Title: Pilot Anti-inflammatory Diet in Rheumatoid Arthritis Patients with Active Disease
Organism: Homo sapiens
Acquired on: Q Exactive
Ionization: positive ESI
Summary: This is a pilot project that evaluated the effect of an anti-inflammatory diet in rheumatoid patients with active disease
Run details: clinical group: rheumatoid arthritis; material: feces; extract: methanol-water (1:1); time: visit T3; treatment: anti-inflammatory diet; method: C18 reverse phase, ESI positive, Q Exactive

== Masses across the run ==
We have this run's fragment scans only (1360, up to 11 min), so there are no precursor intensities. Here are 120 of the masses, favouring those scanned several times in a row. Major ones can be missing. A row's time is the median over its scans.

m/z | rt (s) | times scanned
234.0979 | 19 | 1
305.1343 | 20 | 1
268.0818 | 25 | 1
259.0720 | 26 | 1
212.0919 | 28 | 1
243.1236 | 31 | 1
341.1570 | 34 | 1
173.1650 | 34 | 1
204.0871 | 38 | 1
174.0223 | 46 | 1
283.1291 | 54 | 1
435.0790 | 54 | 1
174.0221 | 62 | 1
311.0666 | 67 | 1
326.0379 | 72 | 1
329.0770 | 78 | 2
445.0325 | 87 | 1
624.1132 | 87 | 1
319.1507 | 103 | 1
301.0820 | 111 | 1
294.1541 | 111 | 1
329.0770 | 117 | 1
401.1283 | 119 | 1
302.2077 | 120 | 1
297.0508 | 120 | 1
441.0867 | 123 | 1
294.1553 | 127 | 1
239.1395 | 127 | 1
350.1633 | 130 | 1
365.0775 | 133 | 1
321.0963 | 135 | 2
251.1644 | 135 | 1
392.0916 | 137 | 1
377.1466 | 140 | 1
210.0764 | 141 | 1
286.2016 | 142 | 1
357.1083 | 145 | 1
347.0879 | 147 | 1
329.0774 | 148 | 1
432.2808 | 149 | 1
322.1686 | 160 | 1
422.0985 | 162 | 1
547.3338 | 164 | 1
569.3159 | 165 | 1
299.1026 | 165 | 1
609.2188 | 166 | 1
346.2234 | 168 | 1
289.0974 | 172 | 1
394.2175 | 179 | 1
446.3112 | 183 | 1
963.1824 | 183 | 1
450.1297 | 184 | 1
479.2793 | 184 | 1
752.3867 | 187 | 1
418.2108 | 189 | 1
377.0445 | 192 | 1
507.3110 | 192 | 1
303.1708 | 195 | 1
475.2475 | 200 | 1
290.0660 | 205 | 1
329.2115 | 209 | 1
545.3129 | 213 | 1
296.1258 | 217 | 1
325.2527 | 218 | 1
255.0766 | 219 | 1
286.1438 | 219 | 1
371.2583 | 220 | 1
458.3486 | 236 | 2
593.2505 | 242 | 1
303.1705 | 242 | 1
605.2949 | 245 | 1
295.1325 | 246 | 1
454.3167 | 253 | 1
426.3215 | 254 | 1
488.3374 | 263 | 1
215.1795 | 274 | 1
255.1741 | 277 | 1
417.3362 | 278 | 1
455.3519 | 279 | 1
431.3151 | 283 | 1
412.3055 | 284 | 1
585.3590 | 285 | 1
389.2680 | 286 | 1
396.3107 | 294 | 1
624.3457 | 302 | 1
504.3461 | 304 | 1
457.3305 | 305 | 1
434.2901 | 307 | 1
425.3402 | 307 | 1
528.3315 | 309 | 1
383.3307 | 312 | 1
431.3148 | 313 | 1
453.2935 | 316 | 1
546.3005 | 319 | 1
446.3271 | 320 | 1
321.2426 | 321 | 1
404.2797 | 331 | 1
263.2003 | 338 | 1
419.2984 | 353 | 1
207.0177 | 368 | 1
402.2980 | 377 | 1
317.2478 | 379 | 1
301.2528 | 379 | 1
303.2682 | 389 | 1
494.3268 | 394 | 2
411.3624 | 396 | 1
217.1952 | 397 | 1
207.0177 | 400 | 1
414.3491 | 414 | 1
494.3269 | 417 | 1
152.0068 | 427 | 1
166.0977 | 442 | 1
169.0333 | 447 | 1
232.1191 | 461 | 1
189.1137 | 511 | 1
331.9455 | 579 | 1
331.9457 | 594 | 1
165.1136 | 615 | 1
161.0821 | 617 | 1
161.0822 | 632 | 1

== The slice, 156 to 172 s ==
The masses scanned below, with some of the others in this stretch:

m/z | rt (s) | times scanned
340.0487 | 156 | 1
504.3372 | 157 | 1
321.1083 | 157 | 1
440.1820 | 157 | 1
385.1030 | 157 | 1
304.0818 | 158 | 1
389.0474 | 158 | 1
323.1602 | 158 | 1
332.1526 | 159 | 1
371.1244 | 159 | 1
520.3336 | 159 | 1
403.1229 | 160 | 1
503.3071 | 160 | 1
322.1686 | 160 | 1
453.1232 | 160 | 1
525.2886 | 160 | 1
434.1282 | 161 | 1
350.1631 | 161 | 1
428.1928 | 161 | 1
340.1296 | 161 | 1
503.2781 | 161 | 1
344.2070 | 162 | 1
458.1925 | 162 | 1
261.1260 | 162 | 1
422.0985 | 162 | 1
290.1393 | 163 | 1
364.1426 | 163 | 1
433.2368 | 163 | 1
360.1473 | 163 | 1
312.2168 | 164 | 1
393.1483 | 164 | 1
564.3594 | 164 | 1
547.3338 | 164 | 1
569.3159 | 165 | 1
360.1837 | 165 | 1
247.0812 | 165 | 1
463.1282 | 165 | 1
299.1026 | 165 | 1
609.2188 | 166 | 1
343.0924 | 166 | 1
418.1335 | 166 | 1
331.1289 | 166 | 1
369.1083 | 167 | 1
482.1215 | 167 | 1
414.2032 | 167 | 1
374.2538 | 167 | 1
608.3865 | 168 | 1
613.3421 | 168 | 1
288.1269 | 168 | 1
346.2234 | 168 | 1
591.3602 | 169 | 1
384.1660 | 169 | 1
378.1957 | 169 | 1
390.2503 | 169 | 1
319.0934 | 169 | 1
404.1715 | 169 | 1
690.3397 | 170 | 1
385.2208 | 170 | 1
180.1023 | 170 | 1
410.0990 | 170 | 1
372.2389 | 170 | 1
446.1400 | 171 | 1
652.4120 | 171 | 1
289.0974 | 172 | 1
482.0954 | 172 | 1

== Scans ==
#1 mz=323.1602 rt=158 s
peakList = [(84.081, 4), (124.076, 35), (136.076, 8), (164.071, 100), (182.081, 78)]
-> Best ion formula, uncertain: C16H23N2O5+.
Peak formulas, by exact mass:
m/z 124.076 C7H10NO+
m/z 136.076 C8H10NO+
m/z 164.071 C9H10NO2+
m/z 182.081 C9H12NO3+

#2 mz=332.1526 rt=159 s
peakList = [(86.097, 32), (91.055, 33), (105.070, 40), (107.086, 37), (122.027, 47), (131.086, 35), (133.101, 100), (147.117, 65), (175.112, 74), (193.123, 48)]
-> Likely formula C15H25NO5S ([M+H]+, ion C15H26NO5S+).
Peak formulas, by exact mass:
m/z 86.097 C5H12N+
m/z 91.055 C7H7+
m/z 105.070 C8H9+
m/z 107.086 C8H11+
m/z 122.027 C3H8NO2S+
m/z 131.086 C10H11+
m/z 133.101 C10H13+
m/z 147.117 C11H15+
m/z 175.112 C12H15O+
m/z 193.123 C12H17O2+

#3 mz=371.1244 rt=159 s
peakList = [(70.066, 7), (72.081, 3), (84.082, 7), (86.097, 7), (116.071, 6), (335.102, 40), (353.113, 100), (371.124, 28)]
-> Neutral losses: H2O to 353.113. Candidate ion formulas, none certain: C19H19N2O6+ 0.81. If right, neutral C19H18N2O6, [M+H]+. Under C19H19N2O6+: fragments: 353.113 C19H17N2O5+, 335.102 C19H15N2O4+, 116.071 C5H10NO2+, 86.097 C5H12N+, 84.082 C5H10N+, 70.066 C4H8N+.

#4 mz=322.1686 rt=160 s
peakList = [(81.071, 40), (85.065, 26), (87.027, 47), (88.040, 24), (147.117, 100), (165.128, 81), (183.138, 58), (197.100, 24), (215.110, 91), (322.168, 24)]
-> Likely formula C14H27NO5S ([M+H]+, ion C14H28NO5S+). Class: Carboxylic acids and derivatives.
Peak formulas, by exact mass:
m/z 81.071 C6H9+
m/z 85.065 C5H9O+
m/z 87.027 C4H7S+
m/z 88.040 C3H6NO2+
m/z 147.117 C11H15+
m/z 165.128 C11H17O+
m/z 183.138 C11H19O2+
m/z 197.100 C11H17OS+
m/z 215.110 C11H19O2S+
m/z 322.168 C14H28NO5S+ precursor

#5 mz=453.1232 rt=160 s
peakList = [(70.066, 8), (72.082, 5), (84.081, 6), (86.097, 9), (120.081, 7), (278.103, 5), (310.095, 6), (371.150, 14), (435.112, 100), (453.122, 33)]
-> Ion formula C22H21N4O5S+; adduct and structure open.
Peak formulas, by exact mass:
m/z 70.066 C4H8N+
m/z 72.082 C4H10N+
m/z 84.081 C5H10N+
m/z 86.097 C5H12N+
m/z 120.081 C8H10N+
m/z 278.103 C14H16NO5+
m/z 371.150 C22H19N4O2+
m/z 435.112 C22H19N4O4S+
m/z 453.122 C22H21N4O5S+ precursor

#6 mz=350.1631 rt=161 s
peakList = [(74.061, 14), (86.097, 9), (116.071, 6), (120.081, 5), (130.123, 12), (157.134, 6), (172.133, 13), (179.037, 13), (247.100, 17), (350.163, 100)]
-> Tentatively CC(=O)N(CCO)CCCC(C)Nc1ccnc2cc(Cl)ccc12 or a related isomer (C18H24ClN3O2, [M+H]+). Class: Quinolines and derivatives.
Peak formulas, by exact mass:
m/z 74.061 C3H8NO+
m/z 86.097 C5H12N+
m/z 116.071 C5H10NO2+
m/z 120.081 C8H10N+
m/z 130.123 C7H16NO+
m/z 157.134 C8H17N2O+
m/z 172.133 C9H18NO2+
m/z 179.037 C9H8ClN2+
m/z 247.100 C14H16ClN2+
m/z 350.163 C18H25ClN3O2+ precursor
Candidates for C18H24ClN3O2 [M+H]+, with the chance of each:
CC(=O)N(CCO)CCCC(C)Nc1ccnc2cc(Cl)ccc12, p=0.33
CC(=O)OCCNCCCC(C)Nc1ccnc2cc(Cl)ccc12 (in silico), p=0.06
other, p=0.61

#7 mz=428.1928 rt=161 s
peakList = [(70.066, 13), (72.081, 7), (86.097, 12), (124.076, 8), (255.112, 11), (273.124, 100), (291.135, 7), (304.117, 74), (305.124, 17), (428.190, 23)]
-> By mass alone: 124.076 C7H10NO+, 86.097 C5H12N+, 72.081 C4H10N+, 70.066 C4H8N+.

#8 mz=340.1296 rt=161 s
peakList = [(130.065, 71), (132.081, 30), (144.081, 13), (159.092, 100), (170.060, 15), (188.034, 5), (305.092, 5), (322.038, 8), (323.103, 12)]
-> Likely formula C18H17N3O4 ([M+H]+, ion C18H18N3O4+). Class: Carboxylic acids and derivatives.
Peak formulas, by exact mass:
m/z 130.065 C9H8N+
m/z 132.081 C9H10N+
m/z 144.081 C10H10N+
m/z 159.092 C10H11N2+
m/z 170.060 C11H8NO+
m/z 188.034 C10H6NO3+
m/z 305.092 C18H13N2O3+
m/z 323.103 C18H15N2O4+
Candidates for C18H17N3O4 [M+H]+, with the chance of each:
NC(Cc1c[nH]c2ccccc12)C(=O)Nc1ccc(O)c(C(=O)O)c1 (in silico), p=0.22
other, p=0.78

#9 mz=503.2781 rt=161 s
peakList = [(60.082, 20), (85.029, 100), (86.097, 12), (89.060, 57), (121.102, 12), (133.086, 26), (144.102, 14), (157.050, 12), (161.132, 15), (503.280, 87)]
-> By mass alone: 161.132 C12H17+, 144.102 C7H14NO2+, 133.086 C6H13O3+, 121.102 C9H13+, 89.060 C4H9O2+, 86.097 C5H12N+, 85.029 C4H5O2+. Possible markers: 133.086 (polyethylene glycol unit), 89.060 (polyethylene glycol unit), 85.029 (the acylcarnitine marker). Candidate ion formulas, none certain: C24H43N2O7S+ 0.15.

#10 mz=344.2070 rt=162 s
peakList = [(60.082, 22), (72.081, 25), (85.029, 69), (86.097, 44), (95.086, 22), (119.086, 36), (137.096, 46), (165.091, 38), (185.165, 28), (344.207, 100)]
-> CAR 10:2;O2, C17H29NO6, [M+H]+; acylcarnitine by its class-specific fragments.
Peak formulas, by exact mass:
m/z 60.082 C3H10N+
m/z 72.081 C4H10N+
m/z 85.029 C4H5O2+
m/z 86.097 C5H12N+
m/z 95.086 C7H11+
m/z 119.086 C9H11+
m/z 137.096 C9H13O+
m/z 165.091 C10H13O2+
m/z 344.207 C17H30NO6+ precursor

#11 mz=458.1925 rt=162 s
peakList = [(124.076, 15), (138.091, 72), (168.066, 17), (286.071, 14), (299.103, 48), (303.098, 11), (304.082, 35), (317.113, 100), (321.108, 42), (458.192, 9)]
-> Best ion formula, uncertain: C23H28N3O7+.
Peak formulas, by exact mass:
m/z 124.076 C7H10NO+
m/z 138.091 C8H12NO+
m/z 168.066 C8H10NO3+
m/z 286.071 C15H12NO5+
m/z 299.103 C16H15N2O4+
m/z 303.098 C15H15N2O5+
m/z 304.082 C15H14NO6+
m/z 317.113 C16H17N2O5+
m/z 321.108 C15H17N2O6+
m/z 458.192 C23H28N3O7+ precursor

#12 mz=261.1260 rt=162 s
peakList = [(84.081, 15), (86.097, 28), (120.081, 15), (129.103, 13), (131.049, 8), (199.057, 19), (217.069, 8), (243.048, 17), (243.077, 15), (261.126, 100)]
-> By mass alone: 129.103 C6H13N2O+, 86.097 C5H12N+, 84.081 C5H10N+. Possible markers: 86.097 (leucine or isoleucine immonium), 84.081 (lysine or pipecolate immonium).

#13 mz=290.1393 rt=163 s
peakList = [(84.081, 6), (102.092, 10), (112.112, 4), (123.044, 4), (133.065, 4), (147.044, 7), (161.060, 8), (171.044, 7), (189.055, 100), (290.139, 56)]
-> [M+H]+ of C16H19NO4; best candidate, uncertain: O=C(C=CC=Cc1ccc(O)c(O)c1)N1CCC(O)CC1.
Peak formulas, by exact mass:
m/z 84.081 C5H10N+
m/z 102.092 C5H12NO+
m/z 123.044 C7H7O2+
m/z 133.065 C9H9O+
m/z 147.044 C9H7O2+
m/z 161.060 C10H9O2+
m/z 171.044 C11H7O2+
m/z 189.055 C11H9O3+
m/z 290.139 C16H20NO4+ precursor
Candidates for C16H19NO4 [M+H]+, with the chance of each:
O=C(C=CC=Cc1ccc(O)c(O)c1)N1CCC(O)CC1, p=0.70
other, p=0.30

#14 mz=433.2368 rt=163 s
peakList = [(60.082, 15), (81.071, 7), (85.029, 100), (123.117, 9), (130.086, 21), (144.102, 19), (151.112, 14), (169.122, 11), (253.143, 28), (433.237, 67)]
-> Likely formula C20H36N2O6S ([M+H]+, ion C20H37N2O6S+).
Peak formulas, by exact mass:
m/z 60.082 C3H10N+
m/z 81.071 C6H9+
m/z 85.029 C4H5O2+
m/z 123.117 C9H15+
m/z 130.086 C6H12NO2+
m/z 144.102 C7H14NO2+
m/z 151.112 C10H15O+
m/z 169.122 C10H17O2+
m/z 253.143 C14H21O4+
m/z 433.237 C20H37N2O6S+ precursor
Candidates for C20H36N2O6S [M+H]+, with the chance of each:
CCCCCC=CC(CC(=O)OC(CC(=O)[O-])C[N+](C)(C)C)SCC(N)C(=O)O (in silico), p=0.14
CCCCCC=CC(CC(=O)OC(CCC(=O)[O-])[N+](C)(C)C)SCC(N)C(=O)O (in silico), p=0.03
other, p=0.83

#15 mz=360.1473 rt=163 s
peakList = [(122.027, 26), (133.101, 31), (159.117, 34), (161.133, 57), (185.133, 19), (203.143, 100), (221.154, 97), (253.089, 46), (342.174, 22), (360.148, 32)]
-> Best ion formula, uncertain: C16H26NO6S+.
Peak formulas, by exact mass:
m/z 122.027 C3H8NO2S+
m/z 133.101 C10H13+
m/z 159.117 C12H15+
m/z 161.133 C12H17+
m/z 185.133 C14H17+
m/z 203.143 C14H19O+
m/z 221.154 C14H21O2+
m/z 253.089 C13H17O3S+
m/z 360.148 C16H26NO6S+ precursor

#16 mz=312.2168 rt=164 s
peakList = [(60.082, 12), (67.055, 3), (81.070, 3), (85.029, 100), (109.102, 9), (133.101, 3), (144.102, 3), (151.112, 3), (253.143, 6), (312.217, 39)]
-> [M+H]+ of CAR 10:2, C17H29NO4 (rule-based lipid annotation).
Peak formulas, by exact mass:
m/z 60.082 C3H10N+
m/z 85.029 C4H5O2+
m/z 109.102 C8H13+
m/z 253.143 C14H21O4+
m/z 312.217 C17H30NO4+ precursor

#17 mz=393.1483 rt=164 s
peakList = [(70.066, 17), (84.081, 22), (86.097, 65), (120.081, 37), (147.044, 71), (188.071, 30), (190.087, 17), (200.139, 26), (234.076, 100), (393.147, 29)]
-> By mass alone: 120.081 C8H10N+, 86.097 C5H12N+, 84.081 C5H10N+, 70.066 C4H8N+. Possible markers: 120.081 (phenylalanine immonium), 86.097 (leucine or isoleucine immonium), 84.081 (lysine or pipecolate immonium). Candidate ion formulas, none certain: C19H25N2O5S+ 0.47.

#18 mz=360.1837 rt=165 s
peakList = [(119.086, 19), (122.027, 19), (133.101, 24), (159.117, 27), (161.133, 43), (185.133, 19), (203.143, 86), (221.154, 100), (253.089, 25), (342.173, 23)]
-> Likely formula C17H29NO5S ([M+H]+, ion C17H30NO5S+).
Peak formulas, by exact mass:
m/z 119.086 C9H11+
m/z 122.027 C3H8NO2S+
m/z 133.101 C10H13+
m/z 159.117 C12H15+
m/z 161.133 C12H17+
m/z 185.133 C14H17+
m/z 203.143 C14H19O+
m/z 221.154 C14H21O2+

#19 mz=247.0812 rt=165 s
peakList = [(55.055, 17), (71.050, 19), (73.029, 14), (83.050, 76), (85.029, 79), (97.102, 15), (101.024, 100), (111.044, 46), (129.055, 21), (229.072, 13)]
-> Ion formula C10H15O7+; adduct and structure open.
Peak formulas, by exact mass:
m/z 55.055 C4H7+
m/z 71.050 C4H7O+
m/z 73.029 C3H5O2+
m/z 83.050 C5H7O+
m/z 85.029 C4H5O2+
m/z 97.102 C7H13+
m/z 101.024 C4H5O3+
m/z 111.044 C6H7O2+
m/z 129.055 C6H9O3+
m/z 229.072 C10H13O6+
Candidates, with the chance of each:
O=C(O)CCC(=O)OC1COC2C(O)COC12 as [M+H]+, p=0.06
CC1OC(O)C(OC(=O)CCC(=O)O)C(O)C1O as [M+H-H2O]+ (in silico), p=0.04
CC1OC(O)C(O)C(OC(=O)CCC(=O)O)C1O as [M+H-H2O]+ (in silico), p=0.03
other, p=0.87

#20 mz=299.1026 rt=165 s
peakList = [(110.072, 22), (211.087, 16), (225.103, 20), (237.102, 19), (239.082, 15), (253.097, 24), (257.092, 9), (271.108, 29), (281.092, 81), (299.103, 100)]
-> Ion formula C16H15N2O4+; adduct and structure open.
Peak formulas, by exact mass:
m/z 211.087 C13H11N2O+
m/z 225.103 C14H13N2O+
m/z 237.102 C15H13N2O+
m/z 239.082 C14H11N2O2+
m/z 253.097 C15H13N2O2+
m/z 257.092 C14H13N2O3+
m/z 271.108 C15H15N2O3+
m/z 281.092 C16H13N2O3+
m/z 299.103 C16H15N2O4+ precursor

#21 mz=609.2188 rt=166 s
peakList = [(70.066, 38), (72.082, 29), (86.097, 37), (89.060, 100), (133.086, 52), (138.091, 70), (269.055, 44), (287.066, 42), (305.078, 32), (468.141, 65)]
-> By mass alone: 133.086 C6H13O3+, 89.060 C4H9O2+, 86.097 C5H12N+, 70.066 C4H8N+. Possible markers: 133.086 (polyethylene glycol unit), 89.060 (polyethylene glycol unit), 86.097 (leucine or isoleucine immonium).

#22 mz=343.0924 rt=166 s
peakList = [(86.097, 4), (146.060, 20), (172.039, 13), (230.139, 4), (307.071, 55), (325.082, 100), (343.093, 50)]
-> Ion formula C17H15N2O6+; adduct and structure open.
Peak formulas, by exact mass:
m/z 146.060 C9H8NO+
m/z 172.039 C10H6NO2+
m/z 307.071 C17H11N2O4+
m/z 325.082 C17H13N2O5+
m/z 343.093 C17H15N2O6+ precursor

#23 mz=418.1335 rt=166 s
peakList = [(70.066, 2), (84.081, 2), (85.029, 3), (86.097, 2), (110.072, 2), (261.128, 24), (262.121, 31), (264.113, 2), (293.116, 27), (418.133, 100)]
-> Best ion formula, uncertain: C22H20N5O2S+.
Peak formulas, by exact mass:
m/z 70.066 C4H8N+
m/z 84.081 C5H10N+
m/z 85.029 C4H5O2+
m/z 110.072 C5H8N3+
m/z 261.128 C19H17O+
m/z 262.121 C16H14N4+•
m/z 264.113 C16H14N3O+
m/z 293.116 C17H15N3O2+•
m/z 418.133 C22H20N5O2S+ precursor

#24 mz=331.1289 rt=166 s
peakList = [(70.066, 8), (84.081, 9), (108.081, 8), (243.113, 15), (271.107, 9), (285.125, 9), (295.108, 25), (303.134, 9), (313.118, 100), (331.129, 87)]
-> Likely formula C17H18N2O5 ([M+H]+, ion C17H19N2O5+).
Peak formulas, by exact mass:
m/z 70.066 C4H8N+
m/z 84.081 C5H10N+
m/z 108.081 C7H10N+
m/z 243.113 C14H15N2O2+
m/z 271.107 C15H15N2O3+
m/z 285.125 C16H17N2O3+
m/z 295.108 C17H15N2O3+
m/z 303.134 C16H19N2O4+
m/z 313.118 C17H17N2O4+
m/z 331.129 C17H19N2O5+ precursor

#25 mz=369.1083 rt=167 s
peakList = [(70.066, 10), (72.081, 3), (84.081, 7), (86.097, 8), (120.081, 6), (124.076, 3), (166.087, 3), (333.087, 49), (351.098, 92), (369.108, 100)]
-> Best ion formula, uncertain: C19H17N2O6+.
Peak formulas, by exact mass:
m/z 70.066 C4H8N+
m/z 84.081 C5H10N+
m/z 120.081 C8H10N+
m/z 333.087 C19H13N2O4+
m/z 351.098 C19H15N2O5+
m/z 369.108 C19H17N2O6+ precursor
Candidates for C19H16N2O6 [M+H]+, with the chance of each:
CCc1cc(-c2n[nH]c(C(=O)O)c2-c2ccc3c(c2)OCO3)c(O)cc1O, p=0.45
other, p=0.55

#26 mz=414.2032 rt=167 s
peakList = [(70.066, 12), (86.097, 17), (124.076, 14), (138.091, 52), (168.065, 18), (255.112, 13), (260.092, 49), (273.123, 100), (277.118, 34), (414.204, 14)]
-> By mass alone: 138.091 C8H12NO+, 124.076 C7H10NO+, 86.097 C5H12N+, 70.066 C4H8N+. Possible markers: 86.097 (leucine or isoleucine immonium). Candidate ion formulas, none certain: C22H28N3O5+ 0.15.

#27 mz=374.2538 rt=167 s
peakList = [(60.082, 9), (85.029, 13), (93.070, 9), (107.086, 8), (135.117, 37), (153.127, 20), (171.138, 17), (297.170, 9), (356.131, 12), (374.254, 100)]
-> Likely formula C19H35NO6 ([M+H]+, ion C19H36NO6+). Class: Fatty Acyls.
Peak formulas, by exact mass:
m/z 60.082 C3H10N+
m/z 85.029 C4H5O2+
m/z 93.070 C7H9+
m/z 107.086 C8H11+
m/z 135.117 C10H15+
m/z 153.127 C10H17O+
m/z 171.138 C10H19O2+
m/z 297.170 C16H25O5+
m/z 374.254 C19H36NO6+ precursor

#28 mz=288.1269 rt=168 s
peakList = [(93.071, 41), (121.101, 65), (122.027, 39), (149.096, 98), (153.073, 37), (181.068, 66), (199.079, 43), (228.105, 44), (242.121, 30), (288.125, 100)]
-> Ion formula C13H22NO4S+; adduct and structure open.
Peak formulas, by exact mass:
m/z 93.071 C7H9+
m/z 121.101 C9H13+
m/z 122.027 C3H8NO2S+
m/z 149.096 C10H13O+
m/z 153.073 C9H13S+
m/z 181.068 C10H13OS+
m/z 199.079 C10H15O2S+
m/z 228.105 C11H18NO2S+
m/z 242.121 C12H20NO2S+
m/z 288.125 C13H22NO4S+ precursor

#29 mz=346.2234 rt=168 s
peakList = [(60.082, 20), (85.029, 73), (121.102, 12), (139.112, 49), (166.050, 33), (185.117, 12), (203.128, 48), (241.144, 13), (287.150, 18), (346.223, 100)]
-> Level 3: CAR 10:1;O2 | C17H31NO6 | [M+H]+.
Peak formulas, by exact mass:
m/z 60.082 C3H10N+
m/z 85.029 C4H5O2+
m/z 121.102 C9H13+
m/z 139.112 C9H15O+
m/z 166.050 C8H8NO3+
m/z 185.117 C10H17O3+
m/z 203.128 C10H19O4+
m/z 241.144 C13H21O4+
m/z 287.150 C14H23O6+
m/z 346.223 C17H32NO6+ precursor

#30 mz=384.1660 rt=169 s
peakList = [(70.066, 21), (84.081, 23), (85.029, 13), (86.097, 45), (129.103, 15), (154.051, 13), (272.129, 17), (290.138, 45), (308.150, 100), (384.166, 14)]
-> By mass alone: 154.051 C7H8NO3+, 129.103 C6H13N2O+, 86.097 C5H12N+, 84.081 C5H10N+, 70.066 C4H8N+. Possible markers: 86.097 (leucine or isoleucine immonium), 84.081 (lysine or pipecolate immonium), 70.066 (proline immonium).

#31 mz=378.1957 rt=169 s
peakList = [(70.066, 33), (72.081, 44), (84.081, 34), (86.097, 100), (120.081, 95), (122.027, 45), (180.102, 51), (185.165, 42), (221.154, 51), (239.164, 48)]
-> Best ion formula, uncertain: C17H32NO6S+. Another ion of the same compound would help confirm this.
Peak formulas, by exact mass:
m/z 70.066 C4H8N+
m/z 72.081 C4H10N+
m/z 84.081 C5H10N+
m/z 86.097 C5H12N+
m/z 120.081 C8H10N+
m/z 122.027 C3H8NO2S+
m/z 180.102 C10H14NO2+
m/z 221.154 C14H21O2+
m/z 239.164 C14H23O3+

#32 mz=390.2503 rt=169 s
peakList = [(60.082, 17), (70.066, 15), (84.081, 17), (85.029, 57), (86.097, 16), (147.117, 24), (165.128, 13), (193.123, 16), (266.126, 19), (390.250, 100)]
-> By mass alone: 165.128 C11H17O+, 147.117 C11H15+, 86.097 C5H12N+, 85.029 C4H5O2+, 84.081 C5H10N+, 70.066 C4H8N+, 60.082 C3H10N+. Possible markers: 86.097 (leucine or isoleucine immonium), 85.029 (the acylcarnitine marker), 84.081 (lysine or pipecolate immonium).

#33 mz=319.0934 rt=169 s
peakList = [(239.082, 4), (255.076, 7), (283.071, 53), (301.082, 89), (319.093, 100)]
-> Likely formula C15H14N2O6 ([M+H]+, ion C15H15N2O6+).
Peak formulas, by exact mass:
m/z 239.082 C14H11N2O2+
m/z 255.076 C14H11N2O3+
m/z 283.071 C15H11N2O4+
m/z 301.082 C15H13N2O5+
m/z 319.093 C15H15N2O6+ precursor

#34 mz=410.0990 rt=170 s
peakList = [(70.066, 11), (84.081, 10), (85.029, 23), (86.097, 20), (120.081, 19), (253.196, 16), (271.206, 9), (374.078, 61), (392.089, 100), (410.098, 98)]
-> Likely formula C20H15N3O7 ([M+H]+, ion C20H16N3O7+). A better scan would help confirm this.
Peak formulas, by exact mass:
m/z 70.066 C4H8N+
m/z 85.029 C4H5O2+
m/z 120.081 C8H10N+
m/z 374.078 C20H12N3O5+
m/z 392.089 C20H14N3O6+
m/z 410.098 C20H16N3O7+ precursor

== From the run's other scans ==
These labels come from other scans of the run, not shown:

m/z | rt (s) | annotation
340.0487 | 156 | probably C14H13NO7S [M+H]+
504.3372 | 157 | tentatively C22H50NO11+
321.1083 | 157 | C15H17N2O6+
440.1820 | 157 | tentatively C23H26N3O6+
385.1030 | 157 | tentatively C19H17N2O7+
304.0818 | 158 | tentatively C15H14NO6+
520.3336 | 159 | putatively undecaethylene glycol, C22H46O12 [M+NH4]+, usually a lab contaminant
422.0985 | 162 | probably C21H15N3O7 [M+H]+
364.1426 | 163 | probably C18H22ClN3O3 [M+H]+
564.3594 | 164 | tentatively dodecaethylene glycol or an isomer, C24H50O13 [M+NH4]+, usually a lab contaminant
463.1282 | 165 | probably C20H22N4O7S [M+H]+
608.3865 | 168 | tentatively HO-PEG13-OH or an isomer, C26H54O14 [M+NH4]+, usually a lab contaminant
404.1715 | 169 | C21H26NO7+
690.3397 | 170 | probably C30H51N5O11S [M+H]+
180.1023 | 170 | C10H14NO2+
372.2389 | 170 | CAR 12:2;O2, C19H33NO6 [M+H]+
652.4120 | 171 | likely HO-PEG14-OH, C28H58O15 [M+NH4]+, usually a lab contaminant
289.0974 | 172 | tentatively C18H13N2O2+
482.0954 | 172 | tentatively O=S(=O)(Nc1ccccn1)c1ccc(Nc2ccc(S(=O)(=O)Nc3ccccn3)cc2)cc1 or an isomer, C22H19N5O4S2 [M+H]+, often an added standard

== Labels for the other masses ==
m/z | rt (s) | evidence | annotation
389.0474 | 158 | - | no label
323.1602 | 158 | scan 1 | tentatively C16H23N2O5+
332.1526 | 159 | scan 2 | probably C15H25NO5S [M+H]+
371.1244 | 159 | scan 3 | no label
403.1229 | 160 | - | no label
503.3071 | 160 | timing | probably [M+H]+ of the molecule that gives 520.3336 (putatively undecaethylene glycol), usually a lab contaminant
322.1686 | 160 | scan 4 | probably C14H27NO5S [M+H]+
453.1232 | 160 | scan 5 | C22H21N4O5S+
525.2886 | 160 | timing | probably [M+Na]+ of the molecule that gives 520.3336 (putatively undecaethylene glycol), usually a lab contaminant
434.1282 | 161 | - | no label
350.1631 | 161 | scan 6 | tentatively CC(=O)N(CCO)CCCC(C)Nc1ccnc2cc(Cl)ccc12 or an isomer, C18H24ClN3O2 [M+H]+
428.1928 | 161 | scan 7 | no label
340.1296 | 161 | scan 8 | probably C18H17N3O4 [M+H]+
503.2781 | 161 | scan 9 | no label
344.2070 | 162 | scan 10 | CAR 10:2;O2, C17H29NO6 [M+H]+
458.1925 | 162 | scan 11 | tentatively C23H28N3O7+
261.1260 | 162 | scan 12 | no label
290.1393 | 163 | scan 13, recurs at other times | tentatively O=C(C=CC=Cc1ccc(O)c(O)c1)N1CCC(O)CC1, C16H19NO4 [M+H]+ (perhaps background, or a peak's tail)
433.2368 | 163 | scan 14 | probably C20H36N2O6S [M+H]+
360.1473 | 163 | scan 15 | tentatively C16H26NO6S+
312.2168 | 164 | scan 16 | CAR 10:2, C17H29NO4 [M+H]+
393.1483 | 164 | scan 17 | no label
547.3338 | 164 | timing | probably [M+H]+ of the molecule that gives 564.3594 (tentatively dodecaethylene glycol or an isomer), usually a lab contaminant
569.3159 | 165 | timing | probably [M+Na]+ of the molecule that gives 564.3594 (tentatively dodecaethylene glycol or an isomer), usually a lab contaminant
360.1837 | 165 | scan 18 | probably C17H29NO5S [M+H]+
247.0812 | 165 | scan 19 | C10H15O7+
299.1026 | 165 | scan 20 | C16H15N2O4+
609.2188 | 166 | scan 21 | no label
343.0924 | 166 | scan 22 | C17H15N2O6+
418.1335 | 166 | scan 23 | tentatively C22H20N5O2S+
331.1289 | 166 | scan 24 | probably C17H18N2O5 [M+H]+
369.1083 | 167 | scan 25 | tentatively C19H17N2O6+
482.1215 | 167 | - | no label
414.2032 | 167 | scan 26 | no label
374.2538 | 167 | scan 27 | probably C19H35NO6 [M+H]+
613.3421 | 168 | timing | probably [M+Na]+ of the molecule that gives 608.3865 (tentatively HO-PEG13-OH or an isomer), usually a lab contaminant
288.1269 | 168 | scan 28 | C13H22NO4S+
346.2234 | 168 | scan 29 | CAR 10:1;O2, C17H31NO6 [M+H]+
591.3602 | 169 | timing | probably [M+H]+ of the molecule that gives 608.3865 (tentatively HO-PEG13-OH or an isomer), usually a lab contaminant
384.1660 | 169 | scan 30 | no label
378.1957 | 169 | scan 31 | tentatively C17H32NO6S+
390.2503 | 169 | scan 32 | no label
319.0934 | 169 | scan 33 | probably C15H14N2O6 [M+H]+
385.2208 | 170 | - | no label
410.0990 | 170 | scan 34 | probably C20H15N3O7 [M+H]+
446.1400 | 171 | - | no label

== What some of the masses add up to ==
- At 159 s, 3 masses probably come from one molecule, putatively undecaethylene glycol (C22H46O12), usually a lab contaminant: 520.3336 [M+NH4]+, 503.3071 [M+H]+ and 525.2886 [M+Na]+.
- At 164 s, 3 masses probably come from one molecule, tentatively dodecaethylene glycol or an isomer (C24H50O13), usually a lab contaminant: 564.3594 [M+NH4]+, 547.3338 [M+H]+ and 569.3159 [M+Na]+.
- At 168 s, 3 masses probably come from one molecule, tentatively HO-PEG13-OH or an isomer (C26H54O14), usually a lab contaminant: 608.3865 [M+NH4]+, 591.3602 [M+H]+ and 613.3421 [M+Na]+.